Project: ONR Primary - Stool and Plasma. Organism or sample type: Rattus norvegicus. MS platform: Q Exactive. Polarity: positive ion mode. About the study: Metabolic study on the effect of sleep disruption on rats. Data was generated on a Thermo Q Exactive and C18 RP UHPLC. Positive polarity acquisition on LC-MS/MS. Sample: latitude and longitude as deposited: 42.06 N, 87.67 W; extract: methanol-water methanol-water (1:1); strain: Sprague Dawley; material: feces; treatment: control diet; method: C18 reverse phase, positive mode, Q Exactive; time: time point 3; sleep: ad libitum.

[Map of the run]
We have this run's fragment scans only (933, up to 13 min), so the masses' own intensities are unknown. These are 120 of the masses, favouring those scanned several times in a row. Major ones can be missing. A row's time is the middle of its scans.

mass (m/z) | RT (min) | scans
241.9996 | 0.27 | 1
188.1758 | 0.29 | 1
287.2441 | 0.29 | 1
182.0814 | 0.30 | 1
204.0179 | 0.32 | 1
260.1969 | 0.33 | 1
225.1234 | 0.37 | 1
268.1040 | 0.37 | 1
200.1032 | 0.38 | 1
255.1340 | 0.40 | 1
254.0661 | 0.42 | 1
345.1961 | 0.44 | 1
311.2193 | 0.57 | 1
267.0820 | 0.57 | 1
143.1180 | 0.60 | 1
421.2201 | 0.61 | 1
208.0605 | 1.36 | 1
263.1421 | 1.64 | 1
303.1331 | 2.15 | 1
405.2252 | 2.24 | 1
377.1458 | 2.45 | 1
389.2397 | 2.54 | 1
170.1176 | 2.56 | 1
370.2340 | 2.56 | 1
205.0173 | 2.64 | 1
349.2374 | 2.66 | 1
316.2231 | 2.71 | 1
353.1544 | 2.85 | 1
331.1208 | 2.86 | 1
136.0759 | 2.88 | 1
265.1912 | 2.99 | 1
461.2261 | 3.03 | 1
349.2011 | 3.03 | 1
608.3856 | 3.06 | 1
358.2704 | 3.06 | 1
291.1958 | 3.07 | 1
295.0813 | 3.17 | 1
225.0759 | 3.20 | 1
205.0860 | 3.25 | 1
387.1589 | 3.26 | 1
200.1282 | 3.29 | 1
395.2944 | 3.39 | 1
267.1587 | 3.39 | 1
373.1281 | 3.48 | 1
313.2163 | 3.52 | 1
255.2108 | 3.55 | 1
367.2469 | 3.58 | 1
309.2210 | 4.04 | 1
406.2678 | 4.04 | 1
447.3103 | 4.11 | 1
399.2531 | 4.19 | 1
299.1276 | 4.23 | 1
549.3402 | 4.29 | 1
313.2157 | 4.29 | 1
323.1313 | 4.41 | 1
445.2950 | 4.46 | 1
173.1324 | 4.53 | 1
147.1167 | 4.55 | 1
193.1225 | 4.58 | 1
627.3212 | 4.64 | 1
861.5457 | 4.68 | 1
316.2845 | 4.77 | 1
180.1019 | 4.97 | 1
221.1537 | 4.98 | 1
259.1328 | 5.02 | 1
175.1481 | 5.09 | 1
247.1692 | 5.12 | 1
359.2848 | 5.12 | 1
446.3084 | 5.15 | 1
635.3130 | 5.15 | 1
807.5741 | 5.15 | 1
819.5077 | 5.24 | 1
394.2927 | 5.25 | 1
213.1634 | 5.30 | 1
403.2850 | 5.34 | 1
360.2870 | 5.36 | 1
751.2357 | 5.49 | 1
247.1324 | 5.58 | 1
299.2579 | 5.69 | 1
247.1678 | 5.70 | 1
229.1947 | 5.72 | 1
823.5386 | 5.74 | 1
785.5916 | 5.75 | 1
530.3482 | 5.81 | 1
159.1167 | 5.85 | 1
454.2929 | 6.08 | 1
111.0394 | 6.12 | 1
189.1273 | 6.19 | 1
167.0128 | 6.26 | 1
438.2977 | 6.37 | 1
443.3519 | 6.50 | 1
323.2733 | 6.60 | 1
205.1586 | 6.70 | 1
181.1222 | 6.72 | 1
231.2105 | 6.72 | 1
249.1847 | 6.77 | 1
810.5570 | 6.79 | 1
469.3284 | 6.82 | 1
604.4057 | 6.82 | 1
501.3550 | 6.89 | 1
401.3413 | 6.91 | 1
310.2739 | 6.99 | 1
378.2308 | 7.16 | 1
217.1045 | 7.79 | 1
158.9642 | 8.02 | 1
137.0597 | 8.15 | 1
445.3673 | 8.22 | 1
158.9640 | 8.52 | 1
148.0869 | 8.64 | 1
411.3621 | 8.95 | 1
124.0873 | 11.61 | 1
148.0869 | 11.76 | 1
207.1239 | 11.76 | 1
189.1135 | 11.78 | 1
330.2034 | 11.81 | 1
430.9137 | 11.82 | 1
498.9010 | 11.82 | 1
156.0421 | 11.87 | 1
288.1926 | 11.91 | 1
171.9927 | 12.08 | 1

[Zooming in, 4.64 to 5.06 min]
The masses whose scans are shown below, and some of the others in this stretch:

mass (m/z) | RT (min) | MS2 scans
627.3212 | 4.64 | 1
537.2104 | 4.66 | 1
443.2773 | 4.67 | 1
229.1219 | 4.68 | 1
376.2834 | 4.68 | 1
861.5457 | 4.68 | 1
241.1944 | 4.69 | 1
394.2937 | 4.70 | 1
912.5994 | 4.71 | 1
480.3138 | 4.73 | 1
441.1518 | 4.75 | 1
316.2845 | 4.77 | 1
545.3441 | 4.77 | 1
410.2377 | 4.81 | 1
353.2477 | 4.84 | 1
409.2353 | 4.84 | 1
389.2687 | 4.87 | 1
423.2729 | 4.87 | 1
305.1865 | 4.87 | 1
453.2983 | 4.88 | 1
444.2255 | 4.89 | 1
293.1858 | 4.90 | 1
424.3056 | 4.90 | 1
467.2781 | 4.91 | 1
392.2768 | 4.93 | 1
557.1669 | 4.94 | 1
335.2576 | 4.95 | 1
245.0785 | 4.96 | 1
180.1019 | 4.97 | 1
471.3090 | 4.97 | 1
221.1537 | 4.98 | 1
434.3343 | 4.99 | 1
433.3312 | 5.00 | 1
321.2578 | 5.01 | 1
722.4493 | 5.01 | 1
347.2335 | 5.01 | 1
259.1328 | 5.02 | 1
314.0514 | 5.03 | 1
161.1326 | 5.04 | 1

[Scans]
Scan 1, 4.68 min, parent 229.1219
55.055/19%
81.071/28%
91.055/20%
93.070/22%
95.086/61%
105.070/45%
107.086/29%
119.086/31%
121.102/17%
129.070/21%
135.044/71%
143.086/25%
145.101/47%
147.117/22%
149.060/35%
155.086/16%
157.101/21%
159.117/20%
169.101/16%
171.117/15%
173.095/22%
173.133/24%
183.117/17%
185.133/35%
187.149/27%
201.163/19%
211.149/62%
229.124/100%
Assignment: The ion is C15H17O2+.
Peaks: m/z 55.055 C4H7+ | m/z 81.071 C6H9+ | m/z 91.055 C7H7+ | m/z 93.070 C7H9+ | m/z 95.086 C7H11+ | m/z 105.070 C8H9+ | m/z 107.086 C8H11+ | m/z 119.086 C9H11+ | m/z 121.102 C9H13+ | m/z 129.070 C10H9+ | m/z 135.044 C8H7O2+ (C7H10 lost) | m/z 143.086 C11H11+ (C4H6O2 lost) | m/z 145.101 C11H13+ (C4H4O2 lost) | m/z 147.117 C11H15+ (C4H2O2 lost) | m/z 149.060 C9H9O2+ (C6H8 lost) | m/z 155.086 C12H11+ (C3H6O2 lost) | m/z 157.101 C12H13+ (C3H4O2 lost) | m/z 159.117 C12H15+ (C3H2O2 lost) | m/z 169.101 C13H13+ (C2H4O2 lost) | m/z 171.117 C13H15+ (C2H2O2 lost) | m/z 173.133 C13H17+ (C2O2 lost) | m/z 183.117 C14H15+ (CH2O2 lost) | m/z 185.133 C14H17+ (CO2 lost) | m/z 229.124 precursor

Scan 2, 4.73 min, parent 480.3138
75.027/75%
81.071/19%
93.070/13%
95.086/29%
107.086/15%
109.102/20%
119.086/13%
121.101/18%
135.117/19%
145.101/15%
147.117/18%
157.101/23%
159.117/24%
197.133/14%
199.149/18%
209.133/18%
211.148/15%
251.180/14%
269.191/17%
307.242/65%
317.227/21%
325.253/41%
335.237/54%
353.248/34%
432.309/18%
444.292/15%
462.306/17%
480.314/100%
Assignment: Likely formula C27H45NO4S ([M+H]+, ion C27H46NO4S+).
Structure candidates for C27H45NO4S [M+H]+, most likely first: CSCCNC(=O)C=CC(C)C1CCC2C3C(O)C(O)C4CC(O)CCC4(C)C3CCC12C (in silico) 0.11 | CSCCNC(=O)CC=C(C)C1CCC2C3C(O)CC4CC(O)CCC4(C)C3CC(O)C12C (in silico) 0.04 | something else 0.85
Peaks: m/z 75.027 C3H7S+ | m/z 81.071 C6H9+ | m/z 93.070 C7H9+ | m/z 95.086 C7H11+ | m/z 107.086 C8H11+ | m/z 109.102 C8H13+ | m/z 119.086 C9H11+ | m/z 121.101 C9H13+ | m/z 135.117 C10H15+ | m/z 145.101 C11H13+ | m/z 147.117 C11H15+ | m/z 157.101 C12H13+ | m/z 159.117 C12H15+ | m/z 197.133 C15H17+ | m/z 199.149 C15H19+ | m/z 209.133 C16H17+ | m/z 211.148 C16H19+ | m/z 251.180 C19H23+ | m/z 269.191 C19H25O+ | m/z 317.227 C24H29+ | m/z 325.253 C23H33O+ | m/z 335.237 C24H31O+ | m/z 353.248 C24H33O2+ | m/z 462.306 C27H44NO3S+ (H2O lost) | m/z 480.314 precursor

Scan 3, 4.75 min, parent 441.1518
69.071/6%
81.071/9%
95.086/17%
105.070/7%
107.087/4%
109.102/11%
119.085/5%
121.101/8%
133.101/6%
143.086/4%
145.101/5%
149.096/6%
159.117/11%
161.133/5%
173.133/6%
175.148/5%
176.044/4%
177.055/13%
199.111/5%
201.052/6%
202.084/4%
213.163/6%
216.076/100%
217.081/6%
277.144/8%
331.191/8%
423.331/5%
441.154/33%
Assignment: Likely formula C22H26O8 ([M+Na]+, ion C22H26NaO8+).
Peaks: m/z 69.071 C5H9+ | m/z 81.071 C6H9+ | m/z 95.086 C7H11+ | m/z 105.070 C8H9+ | m/z 107.087 C8H11+ | m/z 109.102 C8H13+ | m/z 119.085 C9H11+ | m/z 121.101 C9H13+ | m/z 133.101 C10H13+ | m/z 143.086 C11H11+ | m/z 145.101 C11H13+ | m/z 149.096 C10H13O+ | m/z 159.117 C12H15+ | m/z 161.133 C12H17+ | m/z 173.133 C13H17+ | m/z 175.148 C13H19+ | m/z 177.055 C10H9O3+ | m/z 199.111 C12H16NaO+ | m/z 216.076 C11H13NaO3+• | m/z 277.144 C16H21O4+ | m/z 441.154 precursor

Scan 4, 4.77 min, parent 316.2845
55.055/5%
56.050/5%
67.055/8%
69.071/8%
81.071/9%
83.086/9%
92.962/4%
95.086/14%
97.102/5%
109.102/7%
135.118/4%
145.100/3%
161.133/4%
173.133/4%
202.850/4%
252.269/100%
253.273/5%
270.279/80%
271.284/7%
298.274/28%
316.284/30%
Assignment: Likely formula C18H37NO3 ([M+H]+, ion C18H38NO3+).
Peaks: m/z 55.055 C4H7+ | m/z 56.050 C3H6N+ | m/z 67.055 C5H7+ | m/z 69.071 C5H9+ | m/z 81.071 C6H9+ | m/z 83.086 C6H11+ | m/z 95.086 C7H11+ | m/z 97.102 C7H13+ | m/z 109.102 C8H13+ | m/z 135.118 C10H15+ | m/z 161.133 C12H17+ | m/z 173.133 C13H17+ | m/z 252.269 C17H34N+ (CH2O2 + H2O lost) | m/z 270.279 C17H36NO+ (CH2O2 lost) | m/z 298.274 C18H36NO2+ (H2O lost) | m/z 316.284 precursor

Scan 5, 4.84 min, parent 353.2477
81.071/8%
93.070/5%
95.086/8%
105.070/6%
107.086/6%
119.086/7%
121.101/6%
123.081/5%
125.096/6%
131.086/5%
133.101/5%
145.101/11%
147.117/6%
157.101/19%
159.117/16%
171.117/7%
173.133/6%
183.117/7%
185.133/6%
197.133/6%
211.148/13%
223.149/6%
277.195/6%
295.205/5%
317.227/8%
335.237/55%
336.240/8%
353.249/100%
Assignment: The ion is C24H33O2+. Class: Steroids and steroid derivatives. May be an in-source fragment.
Peaks: m/z 81.071 C6H9+ | m/z 93.070 C7H9+ | m/z 95.086 C7H11+ | m/z 105.070 C8H9+ | m/z 107.086 C8H11+ | m/z 119.086 C9H11+ | m/z 121.101 C9H13+ | m/z 123.081 C8H11O+ | m/z 125.096 C8H13O+ | m/z 131.086 C10H11+ | m/z 133.101 C10H13+ | m/z 145.101 C11H13+ | m/z 147.117 C11H15+ | m/z 157.101 C12H13+ | m/z 159.117 C12H15+ | m/z 171.117 C13H15+ | m/z 173.133 C13H17+ | m/z 183.117 C14H15+ | m/z 185.133 C14H17+ | m/z 197.133 C15H17+ | m/z 211.148 C16H19+ | m/z 223.149 C17H19+ | m/z 295.205 C21H27O+ (C3H6O lost) | m/z 317.227 C24H29+ (2 H2O lost) | m/z 335.237 C24H31O+ (H2O lost) | m/z 353.249 precursor

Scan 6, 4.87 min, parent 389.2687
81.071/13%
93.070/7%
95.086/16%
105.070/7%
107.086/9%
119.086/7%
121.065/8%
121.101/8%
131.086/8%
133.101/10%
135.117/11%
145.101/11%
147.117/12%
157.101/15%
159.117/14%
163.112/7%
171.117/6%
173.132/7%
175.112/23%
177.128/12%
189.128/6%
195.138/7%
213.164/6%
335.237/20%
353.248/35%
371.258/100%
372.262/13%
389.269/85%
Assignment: C24H36O4, [M+H]+: CC(CCC(=O)O)C1CCC2C3CC(=O)C4CC(=O)CCC4(C)C3CCC12C or an isomer (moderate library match). The isomer CC(CCC(=O)O)C1CCC2C3C(=O)CC4CC(=O)CCC4(C)C3CCC12C fits about as well.
Peaks: m/z 95.086 C7H11+ | m/z 105.070 C8H9+ | m/z 107.086 C8H11+ | m/z 119.086 C9H11+ | m/z 121.101 C9H13+ | m/z 131.086 C10H11+ | m/z 133.101 C10H13+ | m/z 135.117 C10H15+ | m/z 145.101 C11H13+ | m/z 147.117 C11H15+ | m/z 157.101 C12H13+ | m/z 159.117 C12H15+ | m/z 163.112 C11H15O+ | m/z 171.117 C13H15+ | m/z 173.132 C13H17+ | m/z 175.112 C12H15O+ | m/z 177.128 C12H17O+ | m/z 189.128 C13H17O+ | m/z 195.138 C12H19O2+ | m/z 213.164 C16H21+ | m/z 335.237 C24H31O+ (3 H2O lost) | m/z 353.248 C24H33O2+ (2 H2O lost) | m/z 371.258 C24H35O3+ (H2O lost) | m/z 389.269 precursor

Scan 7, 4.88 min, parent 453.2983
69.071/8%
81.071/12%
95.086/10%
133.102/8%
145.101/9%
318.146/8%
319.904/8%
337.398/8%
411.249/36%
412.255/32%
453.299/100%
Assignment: Tentative composition C27H42NaO4+. A better scan would help confirm this.

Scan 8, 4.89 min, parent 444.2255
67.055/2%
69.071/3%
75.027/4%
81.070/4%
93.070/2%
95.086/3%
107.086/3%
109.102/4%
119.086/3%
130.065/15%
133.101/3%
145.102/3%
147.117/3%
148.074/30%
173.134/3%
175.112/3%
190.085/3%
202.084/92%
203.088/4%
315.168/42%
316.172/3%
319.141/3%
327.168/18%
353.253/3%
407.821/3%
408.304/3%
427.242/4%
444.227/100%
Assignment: Tentative composition C25H31N3NaO3+.
Peaks: m/z 81.070 C6H9+ | m/z 109.102 C8H13+ | m/z 130.065 C9H8N+ | m/z 148.074 C7H11NNaO+ | m/z 202.084 C10H13NNaO2+ | m/z 315.168 C16H24N2NaO3+ | m/z 327.168 C17H24N2NaO3+ | m/z 444.227 precursor

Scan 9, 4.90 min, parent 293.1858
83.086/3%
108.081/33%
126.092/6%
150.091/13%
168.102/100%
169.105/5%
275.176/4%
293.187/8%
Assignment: The ion is C16H25N2O3+.
Peaks: m/z 108.081 C7H10N+ | m/z 126.092 C7H12NO+ | m/z 150.091 C9H12NO+ | m/z 168.102 C9H14NO2+ | m/z 275.176 C16H23N2O2+ (H2O lost) | m/z 293.187 precursor

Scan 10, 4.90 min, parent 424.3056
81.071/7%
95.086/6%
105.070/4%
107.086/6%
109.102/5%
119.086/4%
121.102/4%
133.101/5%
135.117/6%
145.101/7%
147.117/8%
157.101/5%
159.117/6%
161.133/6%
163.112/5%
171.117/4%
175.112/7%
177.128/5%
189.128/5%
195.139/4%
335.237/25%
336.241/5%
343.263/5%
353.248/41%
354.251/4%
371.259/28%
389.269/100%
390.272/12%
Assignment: The ion is C24H42NO5+. Class: Steroids and steroid derivatives.
Peaks: m/z 81.071 C6H9+ | m/z 95.086 C7H11+ | m/z 105.070 C8H9+ | m/z 107.086 C8H11+ | m/z 109.102 C8H13+ | m/z 119.086 C9H11+ | m/z 121.102 C9H13+ | m/z 133.101 C10H13+ | m/z 135.117 C10H15+ | m/z 145.101 C11H13+ | m/z 147.117 C11H15+ | m/z 157.101 C12H13+ | m/z 159.117 C12H15+ | m/z 161.133 C12H17+ | m/z 163.112 C11H15O+ | m/z 171.117 C13H15+ | m/z 175.112 C12H15O+ | m/z 177.128 C12H17O+ | m/z 189.128 C13H17O+ | m/z 195.139 C12H19O2+ | m/z 335.237 C24H31O+ | m/z 343.263 C23H35O2+ | m/z 353.248 C24H33O2+ | m/z 371.259 C24H35O3+ (2 H2O + NH3 lost) | m/z 389.269 C24H37O4+ (H2O + NH3 lost)

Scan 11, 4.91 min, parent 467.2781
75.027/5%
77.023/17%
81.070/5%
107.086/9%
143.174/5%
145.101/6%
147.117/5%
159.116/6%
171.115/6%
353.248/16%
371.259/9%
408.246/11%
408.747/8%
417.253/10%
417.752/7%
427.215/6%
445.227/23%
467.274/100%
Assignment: Low-mass fragments fit 147.117 C11H15+, 145.101 C11H13+, 107.086 C8H11+, 81.070 C6H9+, 77.023 C2H5O3+. Formula: undetermined. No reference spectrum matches.

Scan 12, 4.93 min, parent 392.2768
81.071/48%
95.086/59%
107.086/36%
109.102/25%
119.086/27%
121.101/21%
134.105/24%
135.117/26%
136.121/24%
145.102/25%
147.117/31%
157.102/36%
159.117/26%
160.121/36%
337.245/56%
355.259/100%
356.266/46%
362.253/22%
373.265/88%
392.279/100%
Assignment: Low-mass fragments fit 159.117 C12H15+, 157.102 C12H13+, 147.117 C11H15+, 145.102 C11H13+, 135.117 C10H15+, 121.101 C9H13+, 119.086 C9H11+, 109.102 C8H13+, 107.086 C8H11+, 95.086 C7H11+, 81.071 C6H9+. Formula: undetermined. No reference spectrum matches.

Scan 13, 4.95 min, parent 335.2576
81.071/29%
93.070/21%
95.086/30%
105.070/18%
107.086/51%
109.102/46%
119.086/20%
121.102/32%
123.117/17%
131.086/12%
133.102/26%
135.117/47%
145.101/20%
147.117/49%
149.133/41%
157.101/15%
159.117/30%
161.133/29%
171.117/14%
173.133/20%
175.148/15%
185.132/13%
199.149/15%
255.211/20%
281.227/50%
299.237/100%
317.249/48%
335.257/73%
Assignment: Level 3: C21H34O3 | [M+H]+ | 11-Keto-pregnanediol or isomer | CC(O)C1CCC2C3CCC4CC(O)CCC4(C)C3C(=O)CC12C. Belongs to Steroids and steroid derivatives.
Peaks: m/z 95.086 C7H11+ | m/z 105.070 C8H9+ | m/z 107.086 C8H11+ | m/z 109.102 C8H13+ | m/z 119.086 C9H11+ | m/z 121.102 C9H13+ | m/z 123.117 C9H15+ | m/z 131.086 C10H11+ | m/z 133.102 C10H13+ | m/z 135.117 C10H15+ | m/z 145.101 C11H13+ | m/z 147.117 C11H15+ | m/z 149.133 C11H17+ | m/z 157.101 C12H13+ | m/z 159.117 C12H15+ | m/z 161.133 C12H17+ | m/z 171.117 C13H15+ | m/z 173.133 C13H17+ | m/z 175.148 C13H19+ | m/z 255.211 C19H27+ | m/z 281.227 C21H29+ (3 H2O lost) | m/z 299.237 C21H31O+ (2 H2O lost) | m/z 317.249 C21H33O2+ (H2O lost) | m/z 335.257 precursor

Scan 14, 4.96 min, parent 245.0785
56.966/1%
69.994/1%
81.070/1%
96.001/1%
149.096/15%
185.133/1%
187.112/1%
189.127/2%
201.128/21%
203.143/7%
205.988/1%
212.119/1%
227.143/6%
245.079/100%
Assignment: Tentative composition C12H14NaO4+. This ion alone may not settle the call.

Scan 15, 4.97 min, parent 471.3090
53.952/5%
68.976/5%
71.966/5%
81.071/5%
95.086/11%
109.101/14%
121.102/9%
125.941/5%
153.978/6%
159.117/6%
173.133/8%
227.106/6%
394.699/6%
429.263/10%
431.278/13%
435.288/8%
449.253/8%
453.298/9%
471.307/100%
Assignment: Likely formula C27H44O5 ([M+Na]+, ion C27H44NaO5+). A better scan would help confirm this.
Peaks: m/z 81.071 C6H9+ | m/z 95.086 C7H11+ | m/z 109.101 C8H13+ | m/z 121.102 C9H13+ | m/z 159.117 C12H15+ | m/z 173.133 C13H17+ | m/z 227.106 C13H16NaO2+ | m/z 429.263 C24H38NaO5+ (C3H6 lost) | m/z 431.278 C24H40NaO5+ (C3H4 lost) | m/z 453.298 C27H42NaO4+ (H2O lost) | m/z 471.307 precursor

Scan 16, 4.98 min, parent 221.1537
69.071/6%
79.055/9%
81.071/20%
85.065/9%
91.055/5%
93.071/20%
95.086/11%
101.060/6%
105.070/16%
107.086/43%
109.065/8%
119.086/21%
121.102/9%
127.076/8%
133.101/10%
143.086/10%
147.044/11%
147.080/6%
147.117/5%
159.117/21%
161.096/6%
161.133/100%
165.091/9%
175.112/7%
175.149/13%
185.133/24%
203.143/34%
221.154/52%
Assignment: The ion is C14H21O2+.
Peaks: m/z 69.071 C5H9+ | m/z 79.055 C6H7+ | m/z 81.071 C6H9+ | m/z 85.065 C5H9O+ | m/z 91.055 C7H7+ | m/z 93.071 C7H9+ | m/z 95.086 C7H11+ | m/z 101.060 C5H9O2+ | m/z 105.070 C8H9+ | m/z 107.086 C8H11+ | m/z 109.065 C7H9O+ | m/z 119.086 C9H11+ | m/z 121.102 C9H13+ | m/z 127.076 C7H11O2+ (C7H10 lost) | m/z 133.101 C10H13+ (C4H8O2 lost) | m/z 143.086 C11H11+ | m/z 147.080 C10H11O+ (C4H10O lost) | m/z 147.117 C11H15+ (C3H6O2 lost) | m/z 159.117 C12H15+ (C2H6O2 lost) | m/z 161.096 C11H13O+ (C3H8O lost) | m/z 161.133 C12H17+ (C2H4O2 lost) | m/z 165.091 C10H13O2+ (C4H8 lost) | m/z 175.112 C12H15O+ (C2H6O lost) | m/z 175.149 C13H19+ (CH2O2 lost) | m/z 185.133 C14H17+ (2 H2O lost) | m/z 203.143 C14H19O+ (H2O lost) | m/z 221.154 precursor

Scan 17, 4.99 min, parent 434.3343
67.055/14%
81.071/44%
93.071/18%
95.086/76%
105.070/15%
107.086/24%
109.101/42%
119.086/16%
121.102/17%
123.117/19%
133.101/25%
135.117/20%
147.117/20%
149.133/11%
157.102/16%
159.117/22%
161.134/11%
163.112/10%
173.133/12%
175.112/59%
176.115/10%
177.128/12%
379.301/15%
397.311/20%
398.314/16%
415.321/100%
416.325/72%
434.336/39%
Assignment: The ion is C27H45O4+. Class: Steroids and steroid derivatives. The selected precursor is its M+1 isotope peak.

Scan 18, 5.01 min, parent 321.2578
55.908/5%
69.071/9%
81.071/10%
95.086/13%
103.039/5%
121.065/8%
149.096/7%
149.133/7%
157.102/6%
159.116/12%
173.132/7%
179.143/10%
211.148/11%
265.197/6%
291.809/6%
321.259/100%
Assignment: Tentative composition C24H33+. A better scan would help confirm this.
Structure candidates for C24H36O2 [M+H-2H2O]+, most likely first: CC12CCC(O)CC1=CC(O)C1C2CCC2(C)C(C3=CCCC3)CCC12 0.26 | CC#CC(C)(O)C1CCC2C3CC=C4CC(O)CCC4(C)C3CCC21C 0.05 | CC12CCC(C3=CCCC3)CC1=CC(O)C1C2CCC2(C)C(O)CCC12 0.05 | C=CCC1(O)CC2C3CC=C4CC(O)CCC4(C)C3CCC2(C)C1=CC 0.03 | something else 0.61
Peaks: m/z 69.071 C5H9+ | m/z 81.071 C6H9+ | m/z 95.086 C7H11+ | m/z 149.133 C11H17+ | m/z 157.102 C12H13+ | m/z 159.116 C12H15+ | m/z 173.132 C13H17+ | m/z 211.148 C16H19+ | m/z 321.259 precursor

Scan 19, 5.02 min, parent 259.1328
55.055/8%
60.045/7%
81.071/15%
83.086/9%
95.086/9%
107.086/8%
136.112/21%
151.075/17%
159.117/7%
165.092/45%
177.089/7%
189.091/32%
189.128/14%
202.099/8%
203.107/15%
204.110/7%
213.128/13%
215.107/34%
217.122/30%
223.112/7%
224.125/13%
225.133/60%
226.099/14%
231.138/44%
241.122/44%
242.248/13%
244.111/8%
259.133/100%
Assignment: The ion is C16H19O3+.
Structure candidates for C16H20O4 [M+H-H2O]+, most likely first: CC(=CCC1=C(C)C(=O)C(C)=C(C)C1=O)CCC(=O)O 0.22 | Cc1c(C)c(O)c(C=CC2(C)CCC(=O)O2)c(C)c1O 0.14 | something else 0.64
Peaks: m/z 55.055 C4H7+ | m/z 81.071 C6H9+ | m/z 83.086 C6H11+ | m/z 95.086 C7H11+ | m/z 107.086 C8H11+ | m/z 151.075 C9H11O2+ | m/z 159.117 C12H15+ | m/z 165.092 C10H13O2+ (C6H6O lost) | m/z 189.091 C12H13O2+ (C4H6O lost) | m/z 189.128 C13H17O+ (C3H2O2 lost) | m/z 202.099 C13H14O2+• | m/z 203.107 C13H15O2+ (C3H4O lost) | m/z 213.128 C15H17O+ (CH2O2 lost) | m/z 215.107 C14H15O2+ (C2H4O lost) | m/z 217.122 C14H17O2+ (C2H2O lost) | m/z 223.112 C16H15O+ (2 H2O lost) | m/z 226.099 C15H14O2+• | m/z 231.138 C15H19O2+ (CO lost) | m/z 241.122 C16H17O2+ (H2O lost) | m/z 244.111 C15H16O3+• | m/z 259.133 precursor

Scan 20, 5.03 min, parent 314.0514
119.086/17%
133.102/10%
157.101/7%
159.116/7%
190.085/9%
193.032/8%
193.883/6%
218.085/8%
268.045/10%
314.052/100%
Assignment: Tentative composition C13H16NO4S2+. A better scan would help confirm this.
Peaks: m/z 119.086 C9H11+ | m/z 133.102 C10H13+ | m/z 157.101 C12H13+ | m/z 193.032 C10H9O2S+ | m/z 314.052 precursor

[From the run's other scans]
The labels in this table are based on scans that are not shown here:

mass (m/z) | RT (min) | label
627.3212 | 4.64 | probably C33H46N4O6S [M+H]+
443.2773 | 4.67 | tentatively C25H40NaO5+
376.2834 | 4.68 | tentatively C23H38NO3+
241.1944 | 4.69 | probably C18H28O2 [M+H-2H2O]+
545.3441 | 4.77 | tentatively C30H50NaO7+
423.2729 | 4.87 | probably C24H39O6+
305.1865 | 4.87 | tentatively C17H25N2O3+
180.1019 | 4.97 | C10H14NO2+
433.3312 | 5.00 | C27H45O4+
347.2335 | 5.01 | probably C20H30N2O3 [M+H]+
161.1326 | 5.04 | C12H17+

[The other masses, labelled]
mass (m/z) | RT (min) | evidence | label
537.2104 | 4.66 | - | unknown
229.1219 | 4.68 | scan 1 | C15H17O2+
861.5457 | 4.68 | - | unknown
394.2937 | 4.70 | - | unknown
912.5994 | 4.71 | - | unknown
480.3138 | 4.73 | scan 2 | probably C27H45NO4S [M+H]+
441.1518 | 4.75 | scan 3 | probably C22H26O8 [M+Na]+
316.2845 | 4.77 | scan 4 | probably C18H37NO3 [M+H]+
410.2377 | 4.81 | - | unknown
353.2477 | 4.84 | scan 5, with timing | probably [M+H-2H2O]+ of the molecule that gives 389.2687 (C24H36O4)
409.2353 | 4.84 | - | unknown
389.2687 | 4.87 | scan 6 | tentatively CC(CCC(=O)O)C1CCC2C3CC(=O)C4CC(=O)CCC4(C)C3CCC12C or an isomer, C24H36O4 [M+H]+
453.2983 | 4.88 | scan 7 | tentatively C27H42NaO4+
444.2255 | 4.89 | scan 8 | tentatively C25H31N3NaO3+
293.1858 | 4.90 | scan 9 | C16H25N2O3+
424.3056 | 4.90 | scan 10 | C24H42NO5+
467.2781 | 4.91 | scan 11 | unknown
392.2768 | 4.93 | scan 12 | unknown
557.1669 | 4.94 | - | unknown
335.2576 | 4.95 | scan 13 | tentatively 11-Keto-pregnanediol or an isomer, C21H34O3 [M+H]+
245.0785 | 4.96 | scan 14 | tentatively C12H14NaO4+
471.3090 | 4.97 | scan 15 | probably C27H44O5 [M+Na]+
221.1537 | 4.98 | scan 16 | C14H21O2+
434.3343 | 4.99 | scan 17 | perhaps an isotope peak of C27H45O4+
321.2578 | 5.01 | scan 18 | tentatively C24H33+
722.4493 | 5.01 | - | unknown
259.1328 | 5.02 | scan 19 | C16H19O3+
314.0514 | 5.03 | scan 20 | tentatively C13H16NO4S2+

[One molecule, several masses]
- At 4.87 min, 2 masses probably come from one molecule, tentatively CC(CCC(=O)O)C1CCC2C3CC(=O)C4CC(=O)CCC4(C)C3CCC12C or an isomer (C24H36O4): 389.2687 [M+H]+ and 353.2477 [M+H-2H2O]+.